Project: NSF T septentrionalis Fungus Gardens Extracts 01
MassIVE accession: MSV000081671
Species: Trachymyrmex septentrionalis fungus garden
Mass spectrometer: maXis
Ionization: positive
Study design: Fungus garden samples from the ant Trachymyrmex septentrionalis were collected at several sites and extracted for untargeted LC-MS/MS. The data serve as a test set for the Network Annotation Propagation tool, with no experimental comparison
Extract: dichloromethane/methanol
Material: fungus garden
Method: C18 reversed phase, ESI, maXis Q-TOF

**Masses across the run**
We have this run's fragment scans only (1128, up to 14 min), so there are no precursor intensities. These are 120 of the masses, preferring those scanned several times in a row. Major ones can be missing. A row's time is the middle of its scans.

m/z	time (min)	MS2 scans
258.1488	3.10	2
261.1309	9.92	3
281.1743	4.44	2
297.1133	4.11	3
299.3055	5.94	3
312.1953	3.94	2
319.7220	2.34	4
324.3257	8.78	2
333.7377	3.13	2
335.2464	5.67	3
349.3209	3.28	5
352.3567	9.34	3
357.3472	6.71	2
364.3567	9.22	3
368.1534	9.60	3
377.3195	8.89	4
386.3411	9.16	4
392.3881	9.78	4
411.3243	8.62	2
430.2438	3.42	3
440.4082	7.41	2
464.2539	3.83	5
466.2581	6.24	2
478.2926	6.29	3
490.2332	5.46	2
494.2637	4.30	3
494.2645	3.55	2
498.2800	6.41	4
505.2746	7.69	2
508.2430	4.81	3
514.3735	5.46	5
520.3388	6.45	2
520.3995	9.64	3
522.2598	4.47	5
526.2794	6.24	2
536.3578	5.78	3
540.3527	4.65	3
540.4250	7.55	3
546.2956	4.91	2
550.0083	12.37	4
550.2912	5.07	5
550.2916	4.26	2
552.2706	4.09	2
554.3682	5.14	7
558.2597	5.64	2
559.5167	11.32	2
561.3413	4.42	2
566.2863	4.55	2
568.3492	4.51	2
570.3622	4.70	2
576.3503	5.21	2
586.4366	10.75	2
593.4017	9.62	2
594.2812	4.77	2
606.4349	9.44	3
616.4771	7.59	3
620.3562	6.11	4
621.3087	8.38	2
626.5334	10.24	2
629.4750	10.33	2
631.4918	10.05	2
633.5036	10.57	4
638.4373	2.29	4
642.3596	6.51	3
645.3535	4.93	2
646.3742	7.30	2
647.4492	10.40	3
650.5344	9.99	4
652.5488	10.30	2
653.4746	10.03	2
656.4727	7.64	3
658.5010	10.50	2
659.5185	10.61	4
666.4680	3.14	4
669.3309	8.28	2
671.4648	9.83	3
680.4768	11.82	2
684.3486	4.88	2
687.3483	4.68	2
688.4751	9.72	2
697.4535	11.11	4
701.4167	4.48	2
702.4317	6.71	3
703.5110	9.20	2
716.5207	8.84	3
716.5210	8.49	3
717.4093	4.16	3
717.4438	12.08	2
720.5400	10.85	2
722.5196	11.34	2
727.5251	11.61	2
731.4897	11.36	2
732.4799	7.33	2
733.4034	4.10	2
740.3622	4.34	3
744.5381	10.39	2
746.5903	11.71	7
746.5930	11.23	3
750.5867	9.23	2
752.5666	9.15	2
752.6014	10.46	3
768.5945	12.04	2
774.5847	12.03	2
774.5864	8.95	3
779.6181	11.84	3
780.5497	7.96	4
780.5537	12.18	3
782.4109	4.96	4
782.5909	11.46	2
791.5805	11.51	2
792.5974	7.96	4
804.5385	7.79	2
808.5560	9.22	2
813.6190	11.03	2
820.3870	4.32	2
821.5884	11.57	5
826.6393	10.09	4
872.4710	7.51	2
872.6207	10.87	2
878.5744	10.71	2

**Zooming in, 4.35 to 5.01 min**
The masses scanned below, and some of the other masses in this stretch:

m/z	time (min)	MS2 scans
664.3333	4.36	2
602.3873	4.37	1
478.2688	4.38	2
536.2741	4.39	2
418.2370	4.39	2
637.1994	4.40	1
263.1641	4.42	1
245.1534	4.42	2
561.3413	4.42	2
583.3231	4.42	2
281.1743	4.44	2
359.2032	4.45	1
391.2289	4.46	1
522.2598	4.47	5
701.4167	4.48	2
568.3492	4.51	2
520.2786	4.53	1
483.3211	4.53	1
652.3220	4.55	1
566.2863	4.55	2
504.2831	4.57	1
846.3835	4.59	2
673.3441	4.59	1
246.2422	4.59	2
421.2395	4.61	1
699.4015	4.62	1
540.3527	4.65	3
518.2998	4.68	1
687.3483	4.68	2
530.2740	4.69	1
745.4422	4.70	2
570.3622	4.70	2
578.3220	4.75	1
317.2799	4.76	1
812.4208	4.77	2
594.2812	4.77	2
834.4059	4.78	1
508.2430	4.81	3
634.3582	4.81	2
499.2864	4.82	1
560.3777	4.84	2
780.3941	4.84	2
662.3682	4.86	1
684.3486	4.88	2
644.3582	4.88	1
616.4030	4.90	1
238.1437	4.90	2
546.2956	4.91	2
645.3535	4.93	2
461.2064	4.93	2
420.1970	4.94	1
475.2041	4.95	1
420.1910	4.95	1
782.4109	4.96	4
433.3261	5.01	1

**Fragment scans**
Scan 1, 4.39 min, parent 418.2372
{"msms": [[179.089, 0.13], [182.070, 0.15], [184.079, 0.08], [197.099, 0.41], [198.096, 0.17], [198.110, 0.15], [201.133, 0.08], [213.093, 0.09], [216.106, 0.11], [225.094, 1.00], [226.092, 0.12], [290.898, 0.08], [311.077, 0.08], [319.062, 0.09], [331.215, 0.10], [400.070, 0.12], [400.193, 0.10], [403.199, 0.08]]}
The ion is C27H32NO3+. This scan alone may not settle the call. Some main peaks are unassigned, so the spectrum may be mixed.

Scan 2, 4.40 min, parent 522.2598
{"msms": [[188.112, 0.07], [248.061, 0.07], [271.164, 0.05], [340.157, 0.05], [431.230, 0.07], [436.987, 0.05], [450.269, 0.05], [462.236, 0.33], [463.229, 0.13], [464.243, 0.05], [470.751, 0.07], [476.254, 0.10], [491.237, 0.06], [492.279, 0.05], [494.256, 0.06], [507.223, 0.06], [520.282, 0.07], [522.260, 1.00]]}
Tentative composition C29H36N3O6+.

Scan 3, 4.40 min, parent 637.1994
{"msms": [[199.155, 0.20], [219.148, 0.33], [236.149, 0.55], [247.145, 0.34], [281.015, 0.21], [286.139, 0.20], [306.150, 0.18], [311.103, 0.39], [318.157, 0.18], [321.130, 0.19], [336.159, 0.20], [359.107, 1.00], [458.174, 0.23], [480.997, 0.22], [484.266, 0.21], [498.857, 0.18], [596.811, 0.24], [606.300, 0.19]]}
Formula candidates: C30H34N2NaO12+ 0.10. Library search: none.

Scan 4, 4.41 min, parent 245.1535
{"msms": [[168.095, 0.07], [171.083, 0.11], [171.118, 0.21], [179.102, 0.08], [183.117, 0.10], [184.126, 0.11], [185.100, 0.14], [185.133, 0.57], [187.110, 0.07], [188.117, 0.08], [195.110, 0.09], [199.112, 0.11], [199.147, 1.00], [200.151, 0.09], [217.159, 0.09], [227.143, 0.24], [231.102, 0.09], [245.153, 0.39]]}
Ion C16H21O2+, likely [M+H]+ of C16H20O2; structure open.
Fragment ions: 245.153 = C16H21O2+ (precursor); 227.143 = C16H19O+ (loss of H2O); 217.159 = C15H21O+ (loss of CO); 199.147 = C15H19+ (loss of CH2O2); 199.112 = C14H15O+ (loss of C2H6O); 185.133 = C14H17+ (loss of C2H4O2); 183.117 = C14H15+ (loss of C2H6O2)

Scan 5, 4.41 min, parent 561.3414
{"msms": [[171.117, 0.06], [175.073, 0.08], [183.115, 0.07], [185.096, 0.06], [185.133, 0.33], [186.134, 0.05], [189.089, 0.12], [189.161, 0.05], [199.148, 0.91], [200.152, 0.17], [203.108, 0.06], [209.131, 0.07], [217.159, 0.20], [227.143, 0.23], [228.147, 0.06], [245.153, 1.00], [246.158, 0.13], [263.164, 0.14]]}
The ion is C32H49O8+.
Structure candidates for C16H24O4 [2M+H]+, most likely first: CC1CCCC=CC2CC(O)CC2C(O)C=CC(=O)O1 (13%); something else (87%)
Fragment ions: 263.164 = C16H23O3+; 245.153 = C16H21O2+; 227.143 = C16H19O+; 217.159 = C15H21O+; 199.148 = C15H19+; 185.133 = C14H17+; 185.096 = C13H13O+; 171.117 = C13H15+

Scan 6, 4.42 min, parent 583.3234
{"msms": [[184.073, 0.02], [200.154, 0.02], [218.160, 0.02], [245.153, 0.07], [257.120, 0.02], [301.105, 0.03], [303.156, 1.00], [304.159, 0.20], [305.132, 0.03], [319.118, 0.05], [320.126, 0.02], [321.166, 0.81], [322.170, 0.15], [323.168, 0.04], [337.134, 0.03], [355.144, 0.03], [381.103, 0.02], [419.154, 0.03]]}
The ion is C32H48NaO8+.
Fragment ions: 321.166 = C16H26NaO5+; 319.118 = C17H19O6+; 303.156 = C16H24NaO4+; 245.153 = C16H21O2+

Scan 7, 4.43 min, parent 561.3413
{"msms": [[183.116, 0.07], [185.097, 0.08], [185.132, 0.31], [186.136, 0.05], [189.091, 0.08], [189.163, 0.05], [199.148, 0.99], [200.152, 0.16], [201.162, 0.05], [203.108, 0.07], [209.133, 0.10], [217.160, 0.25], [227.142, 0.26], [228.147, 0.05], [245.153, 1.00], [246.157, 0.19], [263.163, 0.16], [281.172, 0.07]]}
The ion is C32H49O8+.
Structure candidates for C16H24O4 [2M+H]+, most likely first: CC1CCCC=CC2CC(O)CC2C(O)C=CC(=O)O1 (13%); something else (87%)
Fragment ions: 263.163 = C16H23O3+; 245.153 = C16H21O2+; 227.142 = C16H19O+; 209.133 = C16H17+; 199.148 = C15H19+; 189.163 = C14H21+; 189.091 = C12H13O2+; 185.132 = C14H17+; 185.097 = C13H13O+

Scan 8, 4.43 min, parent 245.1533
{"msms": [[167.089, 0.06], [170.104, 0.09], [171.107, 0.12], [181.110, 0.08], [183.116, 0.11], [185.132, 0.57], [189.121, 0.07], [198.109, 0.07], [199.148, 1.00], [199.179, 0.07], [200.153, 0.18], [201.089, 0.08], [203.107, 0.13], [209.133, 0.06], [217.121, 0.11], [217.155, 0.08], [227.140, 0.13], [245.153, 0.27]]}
The ion is C16H21O2+.
Fragment ions: 245.153 = C16H21O2+ (precursor); 217.121 = C14H17O2+ (loss of C2H4); 209.133 = C16H17+ (loss of 2 H2O); 203.107 = C13H15O2+ (loss of C3H6); 199.148 = C15H19+ (loss of CH2O2); 185.132 = C14H17+ (loss of C2H4O2); 183.116 = C14H15+ (loss of C2H6O2)

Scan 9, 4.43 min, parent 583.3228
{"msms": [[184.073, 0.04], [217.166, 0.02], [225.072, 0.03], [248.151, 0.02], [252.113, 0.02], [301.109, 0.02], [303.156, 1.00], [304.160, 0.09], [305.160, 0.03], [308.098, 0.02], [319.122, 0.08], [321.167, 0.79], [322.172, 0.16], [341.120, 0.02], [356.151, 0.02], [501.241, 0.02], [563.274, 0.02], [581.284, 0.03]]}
The ion is C32H48NaO8+.
Fragment ions: 321.167 = C16H26NaO5+; 303.156 = C16H24NaO4+

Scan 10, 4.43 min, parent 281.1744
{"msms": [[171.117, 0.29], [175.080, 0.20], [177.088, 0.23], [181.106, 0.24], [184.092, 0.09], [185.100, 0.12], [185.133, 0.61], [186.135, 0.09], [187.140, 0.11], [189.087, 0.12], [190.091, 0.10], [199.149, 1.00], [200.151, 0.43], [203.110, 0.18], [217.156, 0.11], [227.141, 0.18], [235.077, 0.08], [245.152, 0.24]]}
Ion C16H25O4+, likely [M+H]+ of C16H24O4; structure open.

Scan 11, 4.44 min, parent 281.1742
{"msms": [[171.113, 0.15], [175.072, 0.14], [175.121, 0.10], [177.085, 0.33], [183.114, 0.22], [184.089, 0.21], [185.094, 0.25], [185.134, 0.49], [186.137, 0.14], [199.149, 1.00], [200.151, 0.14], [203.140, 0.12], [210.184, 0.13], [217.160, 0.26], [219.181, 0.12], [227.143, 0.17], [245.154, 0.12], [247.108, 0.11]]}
The ion is C16H25O4+.

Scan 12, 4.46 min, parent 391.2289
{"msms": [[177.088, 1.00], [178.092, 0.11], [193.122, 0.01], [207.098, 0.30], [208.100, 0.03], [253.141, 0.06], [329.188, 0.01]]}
[M+H]+ of C15H30N6O6: Hexa(methoxymethyl)melamine, COCN(COC)c1nc(N(COC)COC)nc(N(COC)COC)n1. Class: Organonitrogen compounds.
Structure candidates for C15H30N6O6 [M+H]+, most likely first: Hexa(methoxymethyl)melamine, COCN(COC)c1nc(N(COC)COC)nc(N(COC)COC)n1 (91%); something else (9%)
Fragment ions: 177.088 = C7H9N6+

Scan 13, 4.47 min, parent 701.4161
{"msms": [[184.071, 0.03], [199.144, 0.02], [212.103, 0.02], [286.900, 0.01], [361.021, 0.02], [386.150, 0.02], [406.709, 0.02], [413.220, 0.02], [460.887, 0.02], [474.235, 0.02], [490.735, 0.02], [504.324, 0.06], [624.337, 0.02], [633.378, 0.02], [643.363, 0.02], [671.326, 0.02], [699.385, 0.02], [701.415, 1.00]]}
No confident formula. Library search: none.

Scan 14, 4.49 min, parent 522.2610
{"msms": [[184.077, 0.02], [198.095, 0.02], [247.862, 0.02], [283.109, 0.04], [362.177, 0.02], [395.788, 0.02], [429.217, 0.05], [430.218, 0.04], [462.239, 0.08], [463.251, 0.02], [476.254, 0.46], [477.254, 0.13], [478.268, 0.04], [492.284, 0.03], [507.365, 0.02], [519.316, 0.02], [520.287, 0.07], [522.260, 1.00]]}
Mass differences fit CH2O2 to 476.254, C2H4O2 to 462.239. No confident formula. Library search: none.

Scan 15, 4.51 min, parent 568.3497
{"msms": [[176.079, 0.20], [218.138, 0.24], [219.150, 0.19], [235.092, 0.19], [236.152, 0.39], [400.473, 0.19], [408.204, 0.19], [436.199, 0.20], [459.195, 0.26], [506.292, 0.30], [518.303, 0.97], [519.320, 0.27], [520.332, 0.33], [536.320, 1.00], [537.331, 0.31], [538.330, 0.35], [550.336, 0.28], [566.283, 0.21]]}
Tentative composition C30H50NO9+. This scan alone may not settle the call. Some main peaks are unassigned, so the spectrum may be mixed.

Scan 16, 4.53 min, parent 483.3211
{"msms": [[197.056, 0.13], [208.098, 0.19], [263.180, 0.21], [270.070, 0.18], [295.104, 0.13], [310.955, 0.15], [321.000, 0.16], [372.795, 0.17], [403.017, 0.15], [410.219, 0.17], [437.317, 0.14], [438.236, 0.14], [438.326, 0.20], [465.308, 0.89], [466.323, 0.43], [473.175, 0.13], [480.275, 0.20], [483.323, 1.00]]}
Tentative composition C29H43N2O4+. This scan alone may not settle the call.

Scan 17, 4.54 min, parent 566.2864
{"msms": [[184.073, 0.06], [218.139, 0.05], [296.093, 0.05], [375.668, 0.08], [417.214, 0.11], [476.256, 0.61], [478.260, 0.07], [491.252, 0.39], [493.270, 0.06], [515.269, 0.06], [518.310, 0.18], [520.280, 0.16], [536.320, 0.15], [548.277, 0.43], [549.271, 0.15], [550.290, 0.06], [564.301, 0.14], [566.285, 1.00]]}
Mass differences fit H2O to 548.277, CH2O2 to 520.280. Formula candidates: C31H40N3O7+ 0.40. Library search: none.

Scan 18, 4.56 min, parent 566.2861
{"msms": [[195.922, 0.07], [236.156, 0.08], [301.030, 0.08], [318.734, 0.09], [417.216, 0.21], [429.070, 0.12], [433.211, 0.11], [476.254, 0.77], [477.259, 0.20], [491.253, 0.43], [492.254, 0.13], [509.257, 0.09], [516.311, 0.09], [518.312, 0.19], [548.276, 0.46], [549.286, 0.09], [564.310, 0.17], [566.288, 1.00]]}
Mass differences fit H2O to 548.276, C2H5NO2 to 491.253. No confident formula. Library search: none.

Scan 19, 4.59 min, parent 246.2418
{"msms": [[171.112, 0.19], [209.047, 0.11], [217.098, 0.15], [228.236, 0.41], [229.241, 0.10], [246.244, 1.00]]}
The ion is C14H32NO2+. This scan alone may not settle the call.

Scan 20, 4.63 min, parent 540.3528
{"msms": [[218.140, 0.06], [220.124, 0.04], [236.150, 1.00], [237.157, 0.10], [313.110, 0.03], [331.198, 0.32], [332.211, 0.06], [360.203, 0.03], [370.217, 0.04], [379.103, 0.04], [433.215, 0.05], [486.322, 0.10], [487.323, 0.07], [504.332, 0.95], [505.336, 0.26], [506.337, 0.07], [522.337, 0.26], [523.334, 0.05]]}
Tentative composition C29H50NO8+.
Fragment ions: 504.332 = C29H46NO6+ (loss of 2 H2O); 486.322 = C29H44NO5+ (loss of 3 H2O); 236.150 = C10H22NO5+

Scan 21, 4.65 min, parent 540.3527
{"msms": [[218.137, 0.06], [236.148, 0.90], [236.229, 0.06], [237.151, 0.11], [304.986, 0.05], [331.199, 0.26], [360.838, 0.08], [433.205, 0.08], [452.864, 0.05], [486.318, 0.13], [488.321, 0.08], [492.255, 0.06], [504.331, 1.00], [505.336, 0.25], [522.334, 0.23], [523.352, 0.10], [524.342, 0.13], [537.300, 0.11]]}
Tentative composition C29H50NO8+.
Fragment ions: 523.352 = C29H49NO7+•; 504.331 = C29H46NO6+ (loss of 2 H2O); 488.321 = C25H46NO8+ (loss of C4H4); 486.318 = C26H46O8+•; 236.148 = C10H22NO5+

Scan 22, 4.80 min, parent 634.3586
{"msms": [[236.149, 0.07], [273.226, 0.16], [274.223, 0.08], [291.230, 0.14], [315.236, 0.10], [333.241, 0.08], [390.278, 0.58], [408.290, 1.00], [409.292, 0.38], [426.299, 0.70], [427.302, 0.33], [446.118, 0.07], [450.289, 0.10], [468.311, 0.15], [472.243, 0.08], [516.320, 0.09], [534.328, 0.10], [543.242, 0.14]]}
Tentative composition C34H52NO10+.
Fragment ions: 534.328 = C26H48NO10+; 468.311 = C29H42NO4+; 450.289 = C33H38O+•; 426.299 = C27H40NO3+; 408.290 = C27H38NO2+; 390.278 = C27H36NO+; 333.241 = C21H33O3+; 236.149 = C10H22NO5+

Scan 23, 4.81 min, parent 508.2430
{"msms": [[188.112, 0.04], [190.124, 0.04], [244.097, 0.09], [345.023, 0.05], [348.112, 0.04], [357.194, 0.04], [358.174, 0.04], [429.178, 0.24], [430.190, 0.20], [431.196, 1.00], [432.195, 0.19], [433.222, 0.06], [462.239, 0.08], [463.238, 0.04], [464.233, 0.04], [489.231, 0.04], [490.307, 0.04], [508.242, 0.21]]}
Tentative composition C28H34N3O6+.
Fragment ions: 508.242 = C28H34N3O6+ (precursor); 462.239 = C27H32N3O4+ (loss of CH2O2); 431.196 = C26H27N2O4+ (loss of C2H7NO2); 430.190 = C26H26N2O4+•; 244.097 = C14H14NO3+

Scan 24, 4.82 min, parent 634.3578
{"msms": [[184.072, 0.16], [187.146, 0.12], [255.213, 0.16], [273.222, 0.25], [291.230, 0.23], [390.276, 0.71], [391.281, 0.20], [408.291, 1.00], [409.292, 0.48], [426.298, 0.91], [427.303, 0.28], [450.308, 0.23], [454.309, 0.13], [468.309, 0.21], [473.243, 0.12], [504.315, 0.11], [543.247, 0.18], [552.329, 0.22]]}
Tentative composition C34H52NO10+.
Fragment ions: 504.315 = C25H46NO9+; 468.309 = C29H42NO4+; 454.309 = C32H40NO+; 426.298 = C24H42O6+•; 408.291 = C27H38NO2+; 390.276 = C24H38O4+•; 273.222 = C19H29O+

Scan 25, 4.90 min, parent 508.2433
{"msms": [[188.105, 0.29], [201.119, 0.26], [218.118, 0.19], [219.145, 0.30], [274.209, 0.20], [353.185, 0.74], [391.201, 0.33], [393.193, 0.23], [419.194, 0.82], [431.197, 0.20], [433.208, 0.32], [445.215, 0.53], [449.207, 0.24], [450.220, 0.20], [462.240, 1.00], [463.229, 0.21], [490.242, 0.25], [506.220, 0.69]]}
Tentative composition C28H34N3O6+.
Fragment ions: 462.240 = C27H32N3O4+ (loss of CH2O2); 449.207 = C26H29N2O5+ (loss of C2H5NO); 431.197 = C26H27N2O4+ (loss of C2H7NO2); 419.194 = C25H27N2O4+ (loss of C3H7NO2); 393.193 = C24H27NO4+•; 391.201 = C24H27N2O3+; 353.185 = C21H25N2O3+; 218.118 = C13H16NO2+

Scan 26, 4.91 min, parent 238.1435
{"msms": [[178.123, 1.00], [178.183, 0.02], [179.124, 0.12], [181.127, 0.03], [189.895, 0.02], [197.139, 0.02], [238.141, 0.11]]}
Ion C13H20NO3+, likely [M+H]+ of C13H19NO3; structure open. This scan alone may not settle the call.
Fragment ions: 238.141 = C13H20NO3+ (precursor); 178.123 = C11H16NO+ (loss of C2H4O2)

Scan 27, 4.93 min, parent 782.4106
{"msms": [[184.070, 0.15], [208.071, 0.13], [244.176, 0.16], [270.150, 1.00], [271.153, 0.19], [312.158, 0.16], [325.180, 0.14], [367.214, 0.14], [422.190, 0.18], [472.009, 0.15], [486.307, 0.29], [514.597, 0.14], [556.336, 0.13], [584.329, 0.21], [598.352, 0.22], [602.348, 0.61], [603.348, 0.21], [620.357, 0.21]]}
Tentative composition C43H60NO12+.
Fragment ions: 620.357 = C37H50NO7+; 603.348 = C41H47O4+; 602.348 = C37H48NO6+; 598.352 = C38H48NO5+; 584.329 = C41H44O3+•; 486.307 = C25H44NO8+; 422.190 = C32H24N+; 367.214 = C23H29NO3+•; 325.180 = C21H25O3+; 312.158 = C19H22NO3+; 270.150 = C17H20NO2+

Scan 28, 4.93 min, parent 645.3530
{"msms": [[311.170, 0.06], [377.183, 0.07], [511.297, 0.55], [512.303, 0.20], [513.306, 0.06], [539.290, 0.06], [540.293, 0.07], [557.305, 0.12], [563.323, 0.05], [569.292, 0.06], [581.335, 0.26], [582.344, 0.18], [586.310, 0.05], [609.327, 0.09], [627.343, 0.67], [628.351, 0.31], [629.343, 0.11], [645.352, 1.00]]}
Mass differences fit H2O to 627.343, CH2O2 + H2O to 581.335. No confident formula. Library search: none.

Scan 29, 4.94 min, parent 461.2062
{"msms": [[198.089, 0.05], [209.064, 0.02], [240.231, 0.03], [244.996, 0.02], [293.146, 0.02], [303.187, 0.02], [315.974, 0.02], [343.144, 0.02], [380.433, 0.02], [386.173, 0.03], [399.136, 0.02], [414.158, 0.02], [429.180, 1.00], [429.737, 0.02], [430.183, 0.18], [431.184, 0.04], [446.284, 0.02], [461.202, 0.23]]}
Tentative composition C27H29N2O5+.
Fragment ions: 461.202 = C27H29N2O5+ (precursor); 429.180 = C26H25N2O4+ (loss of CH4O)

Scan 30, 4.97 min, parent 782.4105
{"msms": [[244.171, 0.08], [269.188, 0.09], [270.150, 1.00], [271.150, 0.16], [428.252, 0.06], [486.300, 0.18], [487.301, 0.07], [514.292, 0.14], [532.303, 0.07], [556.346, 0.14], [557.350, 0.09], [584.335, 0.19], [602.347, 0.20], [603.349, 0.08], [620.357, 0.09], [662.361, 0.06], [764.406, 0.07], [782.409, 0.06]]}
Tentative composition C43H60NO12+.
Fragment ions: 782.409 = C43H60NO12+ (precursor); 620.357 = C37H50NO7+; 602.347 = C37H48NO6+; 584.335 = C37H46NO5+; 556.346 = C29H50NO9+; 532.303 = C33H42NO5+; 514.292 = C30H42O7+•; 486.300 = C32H40NO3+; 270.150 = C17H20NO2+

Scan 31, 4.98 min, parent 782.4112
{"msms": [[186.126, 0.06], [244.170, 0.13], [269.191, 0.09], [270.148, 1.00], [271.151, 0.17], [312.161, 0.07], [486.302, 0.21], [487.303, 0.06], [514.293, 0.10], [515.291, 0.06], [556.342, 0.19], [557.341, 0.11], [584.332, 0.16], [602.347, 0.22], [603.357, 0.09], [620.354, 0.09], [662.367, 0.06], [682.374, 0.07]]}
Tentative composition C43H60NO12+.
Fragment ions: 682.374 = C42H52NO7+; 662.367 = C39H52NO8+; 602.347 = C37H48NO6+; 584.332 = C34H48O8+•; 557.341 = C40H45O2+; 556.342 = C36H46NO4+; 514.293 = C33H40NO4+; 270.148 = C17H20NO2+; 244.170 = C16H22NO+

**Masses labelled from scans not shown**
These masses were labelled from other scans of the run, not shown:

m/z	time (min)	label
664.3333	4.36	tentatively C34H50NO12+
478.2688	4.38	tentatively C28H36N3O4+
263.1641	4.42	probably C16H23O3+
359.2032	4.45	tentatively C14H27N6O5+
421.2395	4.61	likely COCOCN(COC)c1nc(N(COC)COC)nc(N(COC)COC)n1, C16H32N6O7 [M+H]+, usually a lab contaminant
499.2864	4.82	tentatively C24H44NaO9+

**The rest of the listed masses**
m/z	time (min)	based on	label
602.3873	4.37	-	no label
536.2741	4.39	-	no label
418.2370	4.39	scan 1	probably C27H32NO3+ (the spectrum may be mixed)
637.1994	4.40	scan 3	no label
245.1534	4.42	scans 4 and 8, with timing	probably [M+H-2H2O]+ of the molecule that gives 281.1743 (C16H24O4)
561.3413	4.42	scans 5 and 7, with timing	probably [2M+H]+ of the molecule that gives 281.1743 (C16H24O4)
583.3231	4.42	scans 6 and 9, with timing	probably [2M+Na]+ of the molecule that gives 281.1743 (C16H24O4)
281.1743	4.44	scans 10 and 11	probably C16H24O4 [M+H]+
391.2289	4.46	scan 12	Hexa(methoxymethyl)melamine, C15H30N6O6 [M+H]+, usually a lab contaminant
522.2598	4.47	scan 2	tentatively C29H36N3O6+
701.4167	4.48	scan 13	no label
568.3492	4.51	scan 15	tentatively C30H50NO9+ (the spectrum may be mixed)
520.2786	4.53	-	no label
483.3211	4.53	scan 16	tentatively C29H43N2O4+
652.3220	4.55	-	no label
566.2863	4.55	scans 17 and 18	no label
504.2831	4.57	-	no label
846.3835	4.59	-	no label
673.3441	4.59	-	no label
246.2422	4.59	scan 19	probably C14H32NO2+
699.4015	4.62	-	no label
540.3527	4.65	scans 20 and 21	tentatively C29H50NO8+
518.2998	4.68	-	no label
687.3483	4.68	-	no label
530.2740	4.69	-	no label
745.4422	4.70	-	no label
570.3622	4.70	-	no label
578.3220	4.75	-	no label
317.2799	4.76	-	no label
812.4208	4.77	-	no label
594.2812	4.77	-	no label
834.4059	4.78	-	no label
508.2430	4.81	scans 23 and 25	tentatively C28H34N3O6+
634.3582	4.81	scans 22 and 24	tentatively C34H52NO10+
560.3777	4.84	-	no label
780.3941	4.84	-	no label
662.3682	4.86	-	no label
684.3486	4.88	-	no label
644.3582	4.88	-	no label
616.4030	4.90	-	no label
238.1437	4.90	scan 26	probably C13H19NO3 [M+H]+
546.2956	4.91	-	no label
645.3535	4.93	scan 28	no label
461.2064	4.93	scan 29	tentatively C27H29N2O5+
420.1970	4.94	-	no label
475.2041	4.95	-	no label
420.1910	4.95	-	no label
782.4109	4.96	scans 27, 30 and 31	tentatively C43H60NO12+
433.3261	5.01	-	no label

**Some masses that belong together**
- At 4.44 min, 4 masses probably come from one molecule, C16H24O4: 281.1743 [M+H]+, 245.1534 [M+H-2H2O]+, 561.3413 [2M+H]+ and 583.3231 [2M+Na]+.